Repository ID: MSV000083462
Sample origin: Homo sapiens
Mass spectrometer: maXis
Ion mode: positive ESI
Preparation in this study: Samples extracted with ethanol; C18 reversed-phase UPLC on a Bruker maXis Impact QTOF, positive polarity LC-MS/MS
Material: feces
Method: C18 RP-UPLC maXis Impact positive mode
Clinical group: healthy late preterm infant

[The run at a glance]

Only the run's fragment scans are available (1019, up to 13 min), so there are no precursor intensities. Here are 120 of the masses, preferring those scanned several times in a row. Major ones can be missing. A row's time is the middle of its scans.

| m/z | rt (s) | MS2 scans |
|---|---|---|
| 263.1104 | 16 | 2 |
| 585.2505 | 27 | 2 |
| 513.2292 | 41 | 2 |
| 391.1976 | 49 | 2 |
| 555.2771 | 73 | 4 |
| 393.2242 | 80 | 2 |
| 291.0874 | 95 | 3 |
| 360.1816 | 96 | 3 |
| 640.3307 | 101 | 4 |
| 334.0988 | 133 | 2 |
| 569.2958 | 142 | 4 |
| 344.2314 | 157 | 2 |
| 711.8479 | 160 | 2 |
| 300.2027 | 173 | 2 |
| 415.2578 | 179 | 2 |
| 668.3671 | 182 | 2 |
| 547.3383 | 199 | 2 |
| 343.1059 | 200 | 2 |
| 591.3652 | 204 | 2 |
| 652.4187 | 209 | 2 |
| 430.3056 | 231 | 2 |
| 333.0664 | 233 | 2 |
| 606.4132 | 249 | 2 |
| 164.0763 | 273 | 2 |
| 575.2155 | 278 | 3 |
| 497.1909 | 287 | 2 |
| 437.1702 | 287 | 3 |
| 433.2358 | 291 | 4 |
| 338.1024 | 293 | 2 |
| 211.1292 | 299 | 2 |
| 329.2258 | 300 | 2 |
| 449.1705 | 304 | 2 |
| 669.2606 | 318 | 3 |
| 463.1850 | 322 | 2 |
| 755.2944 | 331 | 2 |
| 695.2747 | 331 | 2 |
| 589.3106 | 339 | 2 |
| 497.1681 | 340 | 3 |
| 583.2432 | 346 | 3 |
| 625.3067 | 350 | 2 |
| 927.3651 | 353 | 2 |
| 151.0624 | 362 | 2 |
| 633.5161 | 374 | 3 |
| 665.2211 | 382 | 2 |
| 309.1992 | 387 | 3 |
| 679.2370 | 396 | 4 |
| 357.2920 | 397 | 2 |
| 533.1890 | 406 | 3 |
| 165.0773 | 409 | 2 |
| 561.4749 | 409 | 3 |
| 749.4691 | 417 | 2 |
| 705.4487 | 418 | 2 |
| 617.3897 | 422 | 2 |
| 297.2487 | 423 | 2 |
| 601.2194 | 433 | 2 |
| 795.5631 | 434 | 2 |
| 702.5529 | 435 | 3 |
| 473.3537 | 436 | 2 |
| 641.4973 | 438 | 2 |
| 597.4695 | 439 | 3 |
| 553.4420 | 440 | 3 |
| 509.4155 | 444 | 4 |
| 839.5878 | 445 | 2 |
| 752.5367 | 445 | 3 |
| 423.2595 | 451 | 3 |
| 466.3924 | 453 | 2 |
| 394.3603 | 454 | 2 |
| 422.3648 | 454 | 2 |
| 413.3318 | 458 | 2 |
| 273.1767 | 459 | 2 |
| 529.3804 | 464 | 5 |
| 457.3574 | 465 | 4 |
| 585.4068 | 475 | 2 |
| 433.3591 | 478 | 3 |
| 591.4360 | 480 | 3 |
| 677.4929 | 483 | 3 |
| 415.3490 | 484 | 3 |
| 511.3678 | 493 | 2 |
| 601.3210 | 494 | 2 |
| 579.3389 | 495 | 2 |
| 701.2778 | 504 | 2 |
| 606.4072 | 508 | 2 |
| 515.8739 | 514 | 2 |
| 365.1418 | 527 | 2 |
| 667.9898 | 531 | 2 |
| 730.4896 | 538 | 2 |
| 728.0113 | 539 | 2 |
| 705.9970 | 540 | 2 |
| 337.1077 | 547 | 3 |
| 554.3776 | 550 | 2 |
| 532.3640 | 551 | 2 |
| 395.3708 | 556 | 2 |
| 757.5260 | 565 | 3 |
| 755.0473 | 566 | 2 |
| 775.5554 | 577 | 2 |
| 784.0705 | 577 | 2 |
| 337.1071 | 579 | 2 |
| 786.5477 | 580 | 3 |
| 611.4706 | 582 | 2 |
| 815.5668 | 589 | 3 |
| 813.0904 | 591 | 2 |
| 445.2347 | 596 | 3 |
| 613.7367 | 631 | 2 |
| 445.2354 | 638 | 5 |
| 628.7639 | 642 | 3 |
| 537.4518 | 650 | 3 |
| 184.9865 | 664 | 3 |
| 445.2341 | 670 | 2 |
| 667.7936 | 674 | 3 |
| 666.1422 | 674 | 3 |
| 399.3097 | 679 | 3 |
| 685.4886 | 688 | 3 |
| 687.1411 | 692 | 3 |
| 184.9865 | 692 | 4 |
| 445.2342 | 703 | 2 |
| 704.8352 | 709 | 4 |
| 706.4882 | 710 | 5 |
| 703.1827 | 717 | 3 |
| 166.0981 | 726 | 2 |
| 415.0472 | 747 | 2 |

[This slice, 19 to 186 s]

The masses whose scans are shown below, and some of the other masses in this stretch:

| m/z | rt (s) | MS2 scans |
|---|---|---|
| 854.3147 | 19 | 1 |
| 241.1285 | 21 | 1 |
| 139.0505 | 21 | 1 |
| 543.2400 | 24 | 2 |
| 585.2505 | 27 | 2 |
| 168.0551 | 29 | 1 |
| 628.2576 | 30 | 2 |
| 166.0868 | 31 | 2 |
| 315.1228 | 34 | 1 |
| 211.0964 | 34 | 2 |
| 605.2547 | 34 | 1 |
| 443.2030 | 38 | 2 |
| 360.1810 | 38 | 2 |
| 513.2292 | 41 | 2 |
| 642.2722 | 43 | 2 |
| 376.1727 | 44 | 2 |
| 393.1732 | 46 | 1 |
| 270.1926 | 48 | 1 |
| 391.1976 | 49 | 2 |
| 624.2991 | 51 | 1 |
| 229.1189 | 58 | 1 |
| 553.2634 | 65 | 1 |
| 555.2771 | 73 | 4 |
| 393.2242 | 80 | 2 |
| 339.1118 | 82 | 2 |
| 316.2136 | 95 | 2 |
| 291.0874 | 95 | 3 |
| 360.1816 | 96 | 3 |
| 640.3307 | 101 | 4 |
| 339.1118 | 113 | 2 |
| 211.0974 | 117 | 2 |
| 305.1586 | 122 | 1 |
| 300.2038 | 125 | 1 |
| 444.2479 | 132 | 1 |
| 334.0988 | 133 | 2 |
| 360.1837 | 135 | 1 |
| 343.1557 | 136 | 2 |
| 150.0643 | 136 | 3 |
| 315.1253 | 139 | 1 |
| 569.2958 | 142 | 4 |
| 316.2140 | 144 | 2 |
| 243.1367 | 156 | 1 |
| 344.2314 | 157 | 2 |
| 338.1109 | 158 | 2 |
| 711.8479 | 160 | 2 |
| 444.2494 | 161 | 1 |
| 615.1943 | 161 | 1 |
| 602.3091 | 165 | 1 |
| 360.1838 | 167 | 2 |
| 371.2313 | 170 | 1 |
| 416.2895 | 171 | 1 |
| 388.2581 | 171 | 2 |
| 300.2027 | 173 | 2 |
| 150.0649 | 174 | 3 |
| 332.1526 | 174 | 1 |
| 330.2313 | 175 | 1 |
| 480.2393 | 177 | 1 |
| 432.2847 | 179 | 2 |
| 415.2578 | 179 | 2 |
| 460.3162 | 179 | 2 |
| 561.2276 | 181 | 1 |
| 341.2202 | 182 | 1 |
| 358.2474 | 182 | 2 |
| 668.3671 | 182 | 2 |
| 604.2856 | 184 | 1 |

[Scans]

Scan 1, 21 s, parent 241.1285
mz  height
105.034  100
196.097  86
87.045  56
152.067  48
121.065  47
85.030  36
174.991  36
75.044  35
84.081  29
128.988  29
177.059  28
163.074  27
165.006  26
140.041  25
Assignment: [M+H]+ of C10H16N4O3; best candidate, uncertain: Anserine, Cn1cncc1CC(NC(=O)CCN)C(=O)O. This scan alone may not settle the call. Estimated probability 0.55.
Peak assignments: 75.044: C3H7O2+ | 84.081: C5H10N+ | 85.030: C4H5O2+ | 87.045: C4H7O2+ | 105.034: C7H5O+ | 121.065: C8H9O+
Structure candidates for C10H16N4O3 [M+H]+, most likely first: Anserine, Cn1cncc1CC(NC(=O)CCN)C(=O)O: 55% | not listed: 45%

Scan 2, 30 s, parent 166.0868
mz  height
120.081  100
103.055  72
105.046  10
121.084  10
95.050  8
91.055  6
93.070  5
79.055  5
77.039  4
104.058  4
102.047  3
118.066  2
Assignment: Neutral formula C9H11NO2 ([M+H]+); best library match Phenylalanine, SMILES NC(Cc1ccccc1)C(=O)O.
Peak assignments: 79.055: C6H7+ (piece *c1ccccc1) | 91.055: C7H7+ benzyl/tropylium | 93.070: C7H9+ (piece *Cc1ccccc1) | 95.050: C6H7O+ (C3H5NO lost) | 103.055: C8H7+ (CH5NO2 lost) | 118.066: C8H8N+ (CH4O2 lost) | 120.081: C8H10N+ phenylalanine immonium

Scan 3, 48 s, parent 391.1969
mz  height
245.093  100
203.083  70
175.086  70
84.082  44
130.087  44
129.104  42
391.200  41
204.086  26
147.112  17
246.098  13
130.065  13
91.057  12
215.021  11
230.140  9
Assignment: C19H27N4O5+; most likely C19H26N4O5 as [M+H]+. No structure assigned. Estimated probability 0.97.
Peak assignments: 84.082: C5H10N+ | 129.104: C6H13N2O+ | 130.065: C9H8N+ | 130.087: C6H12NO2+ | 147.112: C6H15N2O2+ | 175.086: C10H11N2O+ | 203.083: C11H11N2O2+ | 230.140: C11H20NO4+ | 245.093: C13H13N2O3+ | 391.200: C19H27N4O5+ (precursor)
Structure candidates for C19H26N4O5 [M+H]+, most likely first: NCCCCC(NC(=O)CC1NC(=O)C(Cc2ccccc2)NC1=O)C(=O)O (in silico): 19% | not listed: 81%

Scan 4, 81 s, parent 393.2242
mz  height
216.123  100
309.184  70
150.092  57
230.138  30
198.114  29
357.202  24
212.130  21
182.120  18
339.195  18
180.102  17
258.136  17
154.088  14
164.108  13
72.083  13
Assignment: C17H33N2O8+; most likely C17H32N2O8 as [M+H]+. No structure assigned. Estimated probability 0.97.
Peak assignments: 72.083: C4H10N+ | 150.092: C9H12NO+ | 154.088: C8H12NO2+ | 164.108: C10H14NO+ | 180.102: C10H14NO2+ | 182.120: C10H16NO2+ | 198.114: C10H16NO3+ | 212.130: C11H18NO3+ | 216.123: C10H18NO4+ | 230.138: C11H20NO4+ | 309.184: C16H25N2O4+ | 339.195: C17H27N2O5+ (3 H2O lost) | 357.202: C17H29N2O6+ (2 H2O lost)

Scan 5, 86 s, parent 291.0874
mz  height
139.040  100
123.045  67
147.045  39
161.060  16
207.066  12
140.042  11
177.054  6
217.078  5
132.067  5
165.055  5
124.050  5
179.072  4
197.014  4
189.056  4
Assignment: [M+H]+, C15H14O6, Oc1cc(O)c2c(c1)OC(c1ccc(O)c(O)c1)C(O)C2, epicatechin [level 2] The isomer 3`,4,4`,5,7-Pentahydroxyflavan (Oc1cc(O)c2c(c1)OC(c1ccc(O)c(O)c1)CC2O) fits about as well.
Peak assignments: 123.045: C7H7O2+ | 139.040: C7H7O3+ | 147.045: C9H7O2+ | 161.060: C10H9O2+ | 165.055: C9H9O3+ | 177.054: C10H9O3+ | 179.072: C10H11O3+ | 189.056: C11H9O3+ | 207.066: C11H11O4+ (C4H4O2 lost)

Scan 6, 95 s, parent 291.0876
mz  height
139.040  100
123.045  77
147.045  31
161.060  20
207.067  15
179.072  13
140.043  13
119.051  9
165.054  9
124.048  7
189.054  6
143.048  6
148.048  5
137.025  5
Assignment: [M+H]+ of epicatechin (C15H14O6); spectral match. c1cc(C2Oc3cc(O)cc(O)c3CC2O)cc(O)c1O The isomer 3`,4,4`,5,7-Pentahydroxyflavan (Oc1cc(O)c2c(c1)OC(c1ccc(O)c(O)c1)CC2O) fits about as well.
Peak assignments: 119.051: C8H7O+ | 123.045: C7H7O2+ | 137.025: C7H5O3+ | 139.040: C7H7O3+ | 143.048: C10H7O+ | 147.045: C9H7O2+ | 161.060: C10H9O2+ | 165.054: C9H9O3+ | 179.072: C10H11O3+ | 189.054: C11H9O3+ | 207.067: C11H11O4+ (C4H4O2 lost)

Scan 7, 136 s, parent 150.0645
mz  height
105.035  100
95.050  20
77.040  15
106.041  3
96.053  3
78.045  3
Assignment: Tentative composition C7H8N3O+. This scan alone may not settle the call. Much of the strong signal is not assigned to this ion.

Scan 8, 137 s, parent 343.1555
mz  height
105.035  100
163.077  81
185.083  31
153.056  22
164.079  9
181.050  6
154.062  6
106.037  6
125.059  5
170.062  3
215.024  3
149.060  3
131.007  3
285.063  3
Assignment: [M+H]+ of C20H22O5; best candidate, uncertain: Di(propylene glycol) dibenzoate, CC(COCC(C)OC(=O)c1ccccc1)OC(=O)c1ccccc1. Estimated probability 0.58.
Peak assignments: 105.035: C7H5O+ | 125.059: C7H9O2+ | 153.056: C8H9O3+ | 163.077: C10H11O2+ | 181.050: C9H9O4+ | 185.083: C9H13O4+
Structure candidates for C20H22O5 [M+H]+, most likely first: Di(propylene glycol) dibenzoate, CC(COCC(C)OC(=O)c1ccccc1)OC(=O)c1ccccc1: 58% | 2-(2-benzoyloxypropoxy)propyl benzoate, CC(COC(=O)c1ccccc1)OCC(C)OC(=O)c1ccccc1: 11% | 3-(3-benzoyloxypropoxy)propyl benzoate, O=C(OCCCOCCCOC(=O)c1ccccc1)c1ccccc1: 10% | 2-(1-benzoyloxypropan-2-yloxy)propyl benzoate, CC(COC(=O)c1ccccc1)OC(C)COC(=O)c1ccccc1: 9% | not listed: 12%

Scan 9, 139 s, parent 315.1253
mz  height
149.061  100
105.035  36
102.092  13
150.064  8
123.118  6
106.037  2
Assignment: [M+H]+ of C18H18O5; probably Diethylene glycol dibenzoate, O=C(OCCOCCOC(=O)c1ccccc1)c1ccccc1 or a near isomer. Estimated probability 0.88.
Peak assignments: 105.035: C7H5O+ | 149.061: C9H9O2+
Structure candidates for C18H18O5 [M+H]+, most likely first: Diethylene glycol dibenzoate, O=C(OCCOCCOC(=O)c1ccccc1)c1ccccc1: 48% | not listed: 52%

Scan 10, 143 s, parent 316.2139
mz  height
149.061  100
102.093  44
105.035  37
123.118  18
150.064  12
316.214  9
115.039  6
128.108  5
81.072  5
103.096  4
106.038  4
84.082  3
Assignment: C16H30NO5+; most likely C16H29NO5 as [M+H]+. No structure assigned. This scan alone may not settle the call. Estimated probability 0.81.
Peak assignments: 102.093: C5H12NO+ | 105.035: C7H5O+ | 115.039: C5H7O3+ | 123.118: C9H15+ | 128.108: C7H14NO+ | 149.061: C9H9O2+ | 316.214: C16H30NO5+ (precursor)
Structure candidates for C16H29NO5 [M+H]+, most likely first: COC(=O)CCC(=O)OCCN1C(C)(C)CC(O)CC1(C)C: 9% | CC1(C)CC(OC(=O)CCCC(=O)O)CC(C)(C)N1CCO (in silico): 3% | not listed: 88%

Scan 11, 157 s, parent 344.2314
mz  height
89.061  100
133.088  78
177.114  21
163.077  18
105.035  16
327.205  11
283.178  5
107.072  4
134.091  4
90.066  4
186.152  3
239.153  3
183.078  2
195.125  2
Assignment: The ion is C14H34NO8+. This scan alone may not settle the call. Estimated probability 0.97.
Peak assignments: 89.061: C4H9O2+ | 105.035: C7H5O+ | 133.088: C6H13O3+ | 163.077: C10H11O2+ | 283.178: C12H27O7+ (C2H7NO lost) | 327.205: C14H31O8+ (NH3 lost)

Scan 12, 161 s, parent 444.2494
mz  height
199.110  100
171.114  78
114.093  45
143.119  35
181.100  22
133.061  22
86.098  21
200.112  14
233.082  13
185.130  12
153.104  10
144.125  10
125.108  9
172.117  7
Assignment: Tentative composition C19H34N5O7+. This scan alone may not settle the call. Estimated probability 0.72.
Peak assignments: 86.098: C5H12N+ | 114.093: C6H12NO+ | 125.108: C7H13N2+ | 133.061: C4H9N2O3+ | 143.119: C7H15N2O+ | 153.104: C8H13N2O+ | 171.114: C8H15N2O2+ | 181.100: C14H13+ | 185.130: C9H17N2O2+

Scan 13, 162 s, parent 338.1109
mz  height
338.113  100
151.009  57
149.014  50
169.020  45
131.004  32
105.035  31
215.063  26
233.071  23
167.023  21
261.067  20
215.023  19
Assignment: Tentative composition C18H18NaO5+. The selected precursor is its M+1 isotope peak.

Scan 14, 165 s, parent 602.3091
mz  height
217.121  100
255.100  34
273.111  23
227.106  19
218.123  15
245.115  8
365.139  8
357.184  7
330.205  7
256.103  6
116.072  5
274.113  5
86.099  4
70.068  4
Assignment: C26H44N5O11+; most likely C26H43N5O11 as [M+H]+. No structure assigned. Estimated probability 0.95.
Peak assignments: 116.072: C5H10NO2+ | 227.106: C15H15O2+ | 357.184: C13H29N2O9+

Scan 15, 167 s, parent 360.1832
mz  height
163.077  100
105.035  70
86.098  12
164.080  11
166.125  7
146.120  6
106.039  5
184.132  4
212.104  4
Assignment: [M+NH4]+ of C20H22O5; best candidate, uncertain: Di(propylene glycol) dibenzoate, CC(COCC(C)OC(=O)c1ccccc1)OC(=O)c1ccccc1. Estimated probability 0.62.
Peak assignments: 105.035: C7H5O+ | 163.077: C10H11O2+
Structure candidates for C20H22O5 [M+NH4]+, most likely first: Di(propylene glycol) dibenzoate, CC(COCC(C)OC(=O)c1ccccc1)OC(=O)c1ccccc1: 62% | 2-(2-benzoyloxypropoxy)propyl benzoate, CC(COC(=O)c1ccccc1)OCC(C)OC(=O)c1ccccc1: 14% | 2-(1-benzoyloxypropan-2-yloxy)propyl benzoate, CC(COC(=O)c1ccccc1)OC(C)COC(=O)c1ccccc1: 6% | 3-(3-benzoyloxypropoxy)propyl benzoate, O=C(OCCCOCCCOC(=O)c1ccccc1)c1ccccc1: 4% | not listed: 14%

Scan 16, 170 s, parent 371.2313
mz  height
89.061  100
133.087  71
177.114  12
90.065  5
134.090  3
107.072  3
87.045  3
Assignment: Octaethylene glycol, OCCOCCOCCOCCOCCOCCOCCOCCO; C16H34O9, [M+H]+. No standard was run. Estimated probability 0.92. Class: Organooxygen compounds.
Peak assignments: 89.061: C4H9O2+ (piece *CCOCCO) | 133.087: C6H13O3+ (piece *CCOCCOCCO) | 177.114: C8H17O4+ (piece *CCOCCOCCOCCO)
Structure candidates for C16H34O9 [M+H]+, most likely first: Octaethylene glycol, OCCOCCOCCOCCOCCOCCOCCOCCO: 92% | not listed: 8%

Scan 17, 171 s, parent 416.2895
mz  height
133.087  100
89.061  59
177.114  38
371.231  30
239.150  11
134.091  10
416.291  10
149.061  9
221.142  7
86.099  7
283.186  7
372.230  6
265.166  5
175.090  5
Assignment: C18H42NO9+; most likely C18H38O9 as [M+NH4]+. No structure assigned. Estimated probability 0.82.
Peak assignments: 89.061: C4H9O2+ | 133.087: C6H13O3+ | 149.061: C9H9O2+ | 177.114: C8H17O4+ | 239.150: C10H23O6+ | 371.231: C16H35O9+ (C2H7N lost)
Structure candidates for C18H38O9 [M+NH4]+, most likely first: 3,6,9,12,15,18,21,24-octaoxahexacosan-1-ol, CCOCCOCCOCCOCCOCCOCCOCCOCCO: 41% | not listed: 59%

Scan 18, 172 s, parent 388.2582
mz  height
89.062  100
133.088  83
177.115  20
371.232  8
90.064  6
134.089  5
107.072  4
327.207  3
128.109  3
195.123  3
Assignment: Comes out with scan 16, and the two masses fit one molecule, C16H34O9, as [M+H]+ there and [M+NH4]+ here. Octaethylene glycol, OCCOCCOCCOCCOCCOCCOCCOCCO; C16H34O9, [M+NH4]+. No standard was run. Estimated probability 0.93.
Peak assignments: 89.062: C4H9O2+ (piece *CCOCCO) | 133.088: C6H13O3+ (piece *CCOCCOCCO) | 371.232: C16H35O9+ (NH3 lost)
Structure candidates for C16H34O9 [M+NH4]+, most likely first: Octaethylene glycol, OCCOCCOCCOCCOCCOCCOCCOCCO: 93% | not listed: 7%

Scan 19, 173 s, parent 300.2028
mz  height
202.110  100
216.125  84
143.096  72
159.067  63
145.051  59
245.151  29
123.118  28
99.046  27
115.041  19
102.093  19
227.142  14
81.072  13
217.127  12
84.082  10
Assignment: Low-mass fragments fit 123.118 C9H15+, 102.093 C5H12NO+, 84.082 C5H10N+.

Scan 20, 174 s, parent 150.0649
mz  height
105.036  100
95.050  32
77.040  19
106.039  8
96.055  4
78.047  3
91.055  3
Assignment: Tentative composition C7H8N3O+. This scan alone may not settle the call. Much of the strong signal is not assigned to this ion.

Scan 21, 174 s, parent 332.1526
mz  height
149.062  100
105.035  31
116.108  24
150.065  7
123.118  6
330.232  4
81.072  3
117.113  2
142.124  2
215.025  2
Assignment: The ion is C18H22NO5+. Estimated probability 0.99.
Peak assignments: 105.035: C7H5O+ | 123.118: C9H15+ | 149.062: C9H9O2+

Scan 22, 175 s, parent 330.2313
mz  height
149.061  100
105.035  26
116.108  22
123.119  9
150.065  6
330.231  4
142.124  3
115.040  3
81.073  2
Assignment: Ranked ion formulas (unconfirmed): C16H33N3O2P+, score 0.18; C17H32NO5+, score 0.11.

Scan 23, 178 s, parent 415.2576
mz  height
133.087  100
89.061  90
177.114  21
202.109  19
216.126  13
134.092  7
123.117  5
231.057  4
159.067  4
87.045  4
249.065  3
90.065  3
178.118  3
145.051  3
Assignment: C18H38O10, [M+H]+: Nonaethylene glycol or an isomer (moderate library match). OCCOCCOCCOCCOCCOCCOCCOCCOCCO.
Peak assignments: 87.045: C4H7O2+ | 89.061: C4H9O2+ | 133.087: C6H13O3+ | 177.114: C8H17O4+

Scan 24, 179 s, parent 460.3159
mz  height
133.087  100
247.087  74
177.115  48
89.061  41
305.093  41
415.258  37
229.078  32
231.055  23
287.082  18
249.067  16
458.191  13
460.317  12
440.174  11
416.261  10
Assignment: Tentative composition C20H46NO10+. This scan alone may not settle the call. Estimated probability 0.74.
Peak assignments: 89.061: C4H9O2+ | 133.087: C6H13O3+ | 415.258: C18H39O10+ (C2H7N lost) | 460.317: C20H46NO10+ (precursor)

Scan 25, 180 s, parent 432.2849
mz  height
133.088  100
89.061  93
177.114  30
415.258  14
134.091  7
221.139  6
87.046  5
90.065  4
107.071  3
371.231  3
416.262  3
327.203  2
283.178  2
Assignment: Elutes with scan 23, and together they fit one molecule, C18H38O10, as [M+H]+ there and [M+NH4]+ here. Likely Nonaethylene glycol, OCCOCCOCCOCCOCCOCCOCCOCCOCCO (C18H38O10, [M+NH4]+). Estimated probability 0.88.
Peak assignments: 87.046: C4H7O2+ | 89.061: C4H9O2+ (piece *CCOCCO) | 133.088: C6H13O3+ (piece *CCOCCOCCO) | 177.114: C8H17O4+ (piece *CCOCCOCCOCCO) | 221.139: C10H21O5+ (piece *CCOCCOCCOCCOCCO) | 415.258: C18H39O10+ (NH3 lost)
Structure candidates for C18H38O10 [M+NH4]+, most likely first: Nonaethylene glycol, OCCOCCOCCOCCOCCOCCOCCOCCOCCO: 88% | not listed: 12%

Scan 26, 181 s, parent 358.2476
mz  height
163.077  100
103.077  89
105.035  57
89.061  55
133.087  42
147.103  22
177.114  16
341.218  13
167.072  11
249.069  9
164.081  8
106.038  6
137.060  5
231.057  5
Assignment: [M+NH4]+ of C15H32O8; best candidate, uncertain: COCCOCCOCCOCCOCCOCCOCCO. This scan alone may not settle the call. Estimated probability 0.60.
Peak assignments: 89.061: C4H9O2+ | 103.077: C5H11O2+ | 105.035: C7H5O+ | 133.087: C6H13O3+ | 137.060: C8H9O2+ | 147.103: C7H15O3+ | 163.077: C10H11O2+ | 167.072: C9H11O3+ | 341.218: C15H33O8+ (NH3 lost)
Structure candidates for C15H32O8 [M+NH4]+, most likely first: COCCOCCOCCOCCOCCOCCOCCO: 60% | not listed: 40%

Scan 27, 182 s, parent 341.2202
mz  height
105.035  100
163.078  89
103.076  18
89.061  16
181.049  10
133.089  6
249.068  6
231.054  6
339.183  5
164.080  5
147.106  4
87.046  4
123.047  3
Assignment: Comes out with scan 26, and together they fit one molecule, C15H32O8, as [M+NH4]+ there and [M+H]+ here. The ion is then C15H33O8+.
Peak assignments: 89.061: C4H9O2+ | 103.076: C5H11O2+ | 105.035: C7H5O+

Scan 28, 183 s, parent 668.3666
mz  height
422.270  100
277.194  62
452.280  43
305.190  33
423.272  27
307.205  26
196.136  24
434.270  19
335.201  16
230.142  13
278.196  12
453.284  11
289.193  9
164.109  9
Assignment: Ranked ion formulas (unconfirmed): C34H54NO12+, score 0.58; C41H50NO7+, score 0.19. Assuming C34H54NO12+: fragments: 434.270 C21H40NO8+, 335.201 C23H27O2+, 307.205 C22H27O+, 305.190 C22H25O+, 289.193 C22H25+, 277.194 C21H25+, 230.142 C11H20NO4+, 196.136 C11H18NO2+, 164.109 C10H14NO+.

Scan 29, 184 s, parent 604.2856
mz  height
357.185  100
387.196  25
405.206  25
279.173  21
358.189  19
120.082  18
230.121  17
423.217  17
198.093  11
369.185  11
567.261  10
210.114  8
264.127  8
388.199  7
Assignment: Ranked ion formulas (unconfirmed): C28H47NO11P+, score 0.34.

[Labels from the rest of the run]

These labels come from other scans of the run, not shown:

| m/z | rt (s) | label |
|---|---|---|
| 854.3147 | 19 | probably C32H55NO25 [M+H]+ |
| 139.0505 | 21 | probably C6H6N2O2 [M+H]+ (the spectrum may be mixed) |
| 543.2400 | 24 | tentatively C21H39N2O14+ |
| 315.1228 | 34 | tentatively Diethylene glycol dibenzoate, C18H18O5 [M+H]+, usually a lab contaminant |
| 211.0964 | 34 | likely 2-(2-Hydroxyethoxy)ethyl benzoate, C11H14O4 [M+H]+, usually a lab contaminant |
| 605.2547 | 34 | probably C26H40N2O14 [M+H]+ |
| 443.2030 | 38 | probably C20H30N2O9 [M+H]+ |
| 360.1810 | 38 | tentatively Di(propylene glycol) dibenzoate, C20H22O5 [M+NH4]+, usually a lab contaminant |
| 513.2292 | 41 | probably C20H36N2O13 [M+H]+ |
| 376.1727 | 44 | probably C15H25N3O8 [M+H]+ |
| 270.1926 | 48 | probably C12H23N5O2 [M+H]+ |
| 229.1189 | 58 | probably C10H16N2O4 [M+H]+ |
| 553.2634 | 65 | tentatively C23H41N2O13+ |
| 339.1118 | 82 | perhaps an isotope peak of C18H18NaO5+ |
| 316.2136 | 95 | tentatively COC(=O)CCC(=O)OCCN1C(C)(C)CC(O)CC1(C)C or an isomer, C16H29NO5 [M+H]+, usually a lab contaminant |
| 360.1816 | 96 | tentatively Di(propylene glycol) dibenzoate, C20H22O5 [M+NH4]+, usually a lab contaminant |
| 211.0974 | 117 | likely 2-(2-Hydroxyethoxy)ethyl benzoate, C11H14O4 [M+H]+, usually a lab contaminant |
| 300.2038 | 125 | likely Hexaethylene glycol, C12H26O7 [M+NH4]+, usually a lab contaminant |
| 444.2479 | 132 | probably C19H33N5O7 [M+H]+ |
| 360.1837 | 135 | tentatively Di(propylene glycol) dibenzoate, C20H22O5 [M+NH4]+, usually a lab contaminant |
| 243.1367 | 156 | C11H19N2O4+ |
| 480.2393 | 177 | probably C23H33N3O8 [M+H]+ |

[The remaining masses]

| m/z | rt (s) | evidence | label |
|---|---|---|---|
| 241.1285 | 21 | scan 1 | tentatively Anserine, C10H16N4O3 [M+H]+ |
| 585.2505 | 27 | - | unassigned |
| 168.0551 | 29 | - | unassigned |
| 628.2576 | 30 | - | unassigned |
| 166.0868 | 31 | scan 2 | putatively Phenylalanine, C9H11NO2 [M+H]+ |
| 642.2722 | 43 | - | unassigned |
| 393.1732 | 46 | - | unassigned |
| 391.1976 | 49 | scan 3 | probably C19H26N4O5 [M+H]+ |
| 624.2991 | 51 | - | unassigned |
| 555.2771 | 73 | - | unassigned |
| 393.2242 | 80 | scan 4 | probably C17H32N2O8 [M+H]+ |
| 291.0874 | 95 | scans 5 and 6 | putatively epicatechin or an isomer, C15H14O6 [M+H]+ |
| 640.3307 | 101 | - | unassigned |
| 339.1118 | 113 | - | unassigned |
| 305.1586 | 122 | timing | probably [M+Na]+ of the molecule that gives 300.2038 (likely Hexaethylene glycol), usually a lab contaminant |
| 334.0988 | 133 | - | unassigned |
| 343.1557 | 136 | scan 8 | tentatively Di(propylene glycol) dibenzoate, C20H22O5 [M+H]+, usually a lab contaminant |
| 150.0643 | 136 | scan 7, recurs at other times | tentatively C7H8N3O+ (the spectrum may be mixed) (perhaps background, or a peak's tail) |
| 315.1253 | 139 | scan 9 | likely Diethylene glycol dibenzoate or an isomer, C18H18O5 [M+H]+, usually a lab contaminant |
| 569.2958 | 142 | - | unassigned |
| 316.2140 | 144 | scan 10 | probably C16H29NO5 [M+H]+ |
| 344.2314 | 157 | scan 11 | probably C14H34NO8+ |
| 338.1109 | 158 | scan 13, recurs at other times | perhaps an isotope peak of C18H18NaO5+ (perhaps background, or a peak's tail) |
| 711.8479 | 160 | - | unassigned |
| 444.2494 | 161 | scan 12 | tentatively C19H34N5O7+ |
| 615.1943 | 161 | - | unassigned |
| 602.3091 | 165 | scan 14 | probably C26H43N5O11 [M+H]+ |
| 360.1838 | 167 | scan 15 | tentatively Di(propylene glycol) dibenzoate, C20H22O5 [M+NH4]+, usually a lab contaminant |
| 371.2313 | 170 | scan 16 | Octaethylene glycol, C16H34O9 [M+H]+, usually a lab contaminant |
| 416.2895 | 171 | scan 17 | probably C18H38O9 [M+NH4]+ |
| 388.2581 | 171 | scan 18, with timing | probably [M+NH4]+ of the molecule that gives 371.2313 (Octaethylene glycol), usually a lab contaminant |
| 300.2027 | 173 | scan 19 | unassigned |
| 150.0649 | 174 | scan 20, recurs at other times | tentatively C7H8N3O+ (the spectrum may be mixed) (perhaps background, or a peak's tail) |
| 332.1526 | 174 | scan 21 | C18H22NO5+ |
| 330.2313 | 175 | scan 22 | unassigned |
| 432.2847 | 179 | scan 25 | likely Nonaethylene glycol, C18H38O10 [M+NH4]+, usually a lab contaminant |
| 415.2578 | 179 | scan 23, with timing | probably [M+H]+ of the molecule that gives 432.2847 (likely Nonaethylene glycol), usually a lab contaminant |
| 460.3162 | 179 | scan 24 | tentatively C20H46NO10+ |
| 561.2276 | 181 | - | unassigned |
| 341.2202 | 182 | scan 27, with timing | probably [M+H]+ of the molecule that gives 358.2474 (tentatively COCCOCCOCCOCCOCCOCCOCCO), usually a lab contaminant |
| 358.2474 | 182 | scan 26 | tentatively COCCOCCOCCOCCOCCOCCOCCO, C15H32O8 [M+NH4]+, usually a lab contaminant |
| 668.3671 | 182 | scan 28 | unassigned |
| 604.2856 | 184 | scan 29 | unassigned |

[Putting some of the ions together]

- At 125 s, 2 masses probably come from one molecule, likely Hexaethylene glycol (C12H26O7), usually a lab contaminant: 300.2038 [M+NH4]+ and 305.1586 [M+Na]+.
- At 170 s, 2 masses probably come from one molecule, Octaethylene glycol (C16H34O9), usually a lab contaminant: 371.2313 [M+H]+ and 388.2581 [M+NH4]+.
- At 179 s, 2 masses probably come from one molecule, likely Nonaethylene glycol (C18H38O10), usually a lab contaminant: 432.2847 [M+NH4]+ and 415.2578 [M+H]+.
- At 182 s, 2 masses probably come from one molecule, tentatively COCCOCCOCCOCCOCCOCCOCCO (C15H32O8), usually a lab contaminant: 358.2474 [M+NH4]+ and 341.2202 [M+H]+.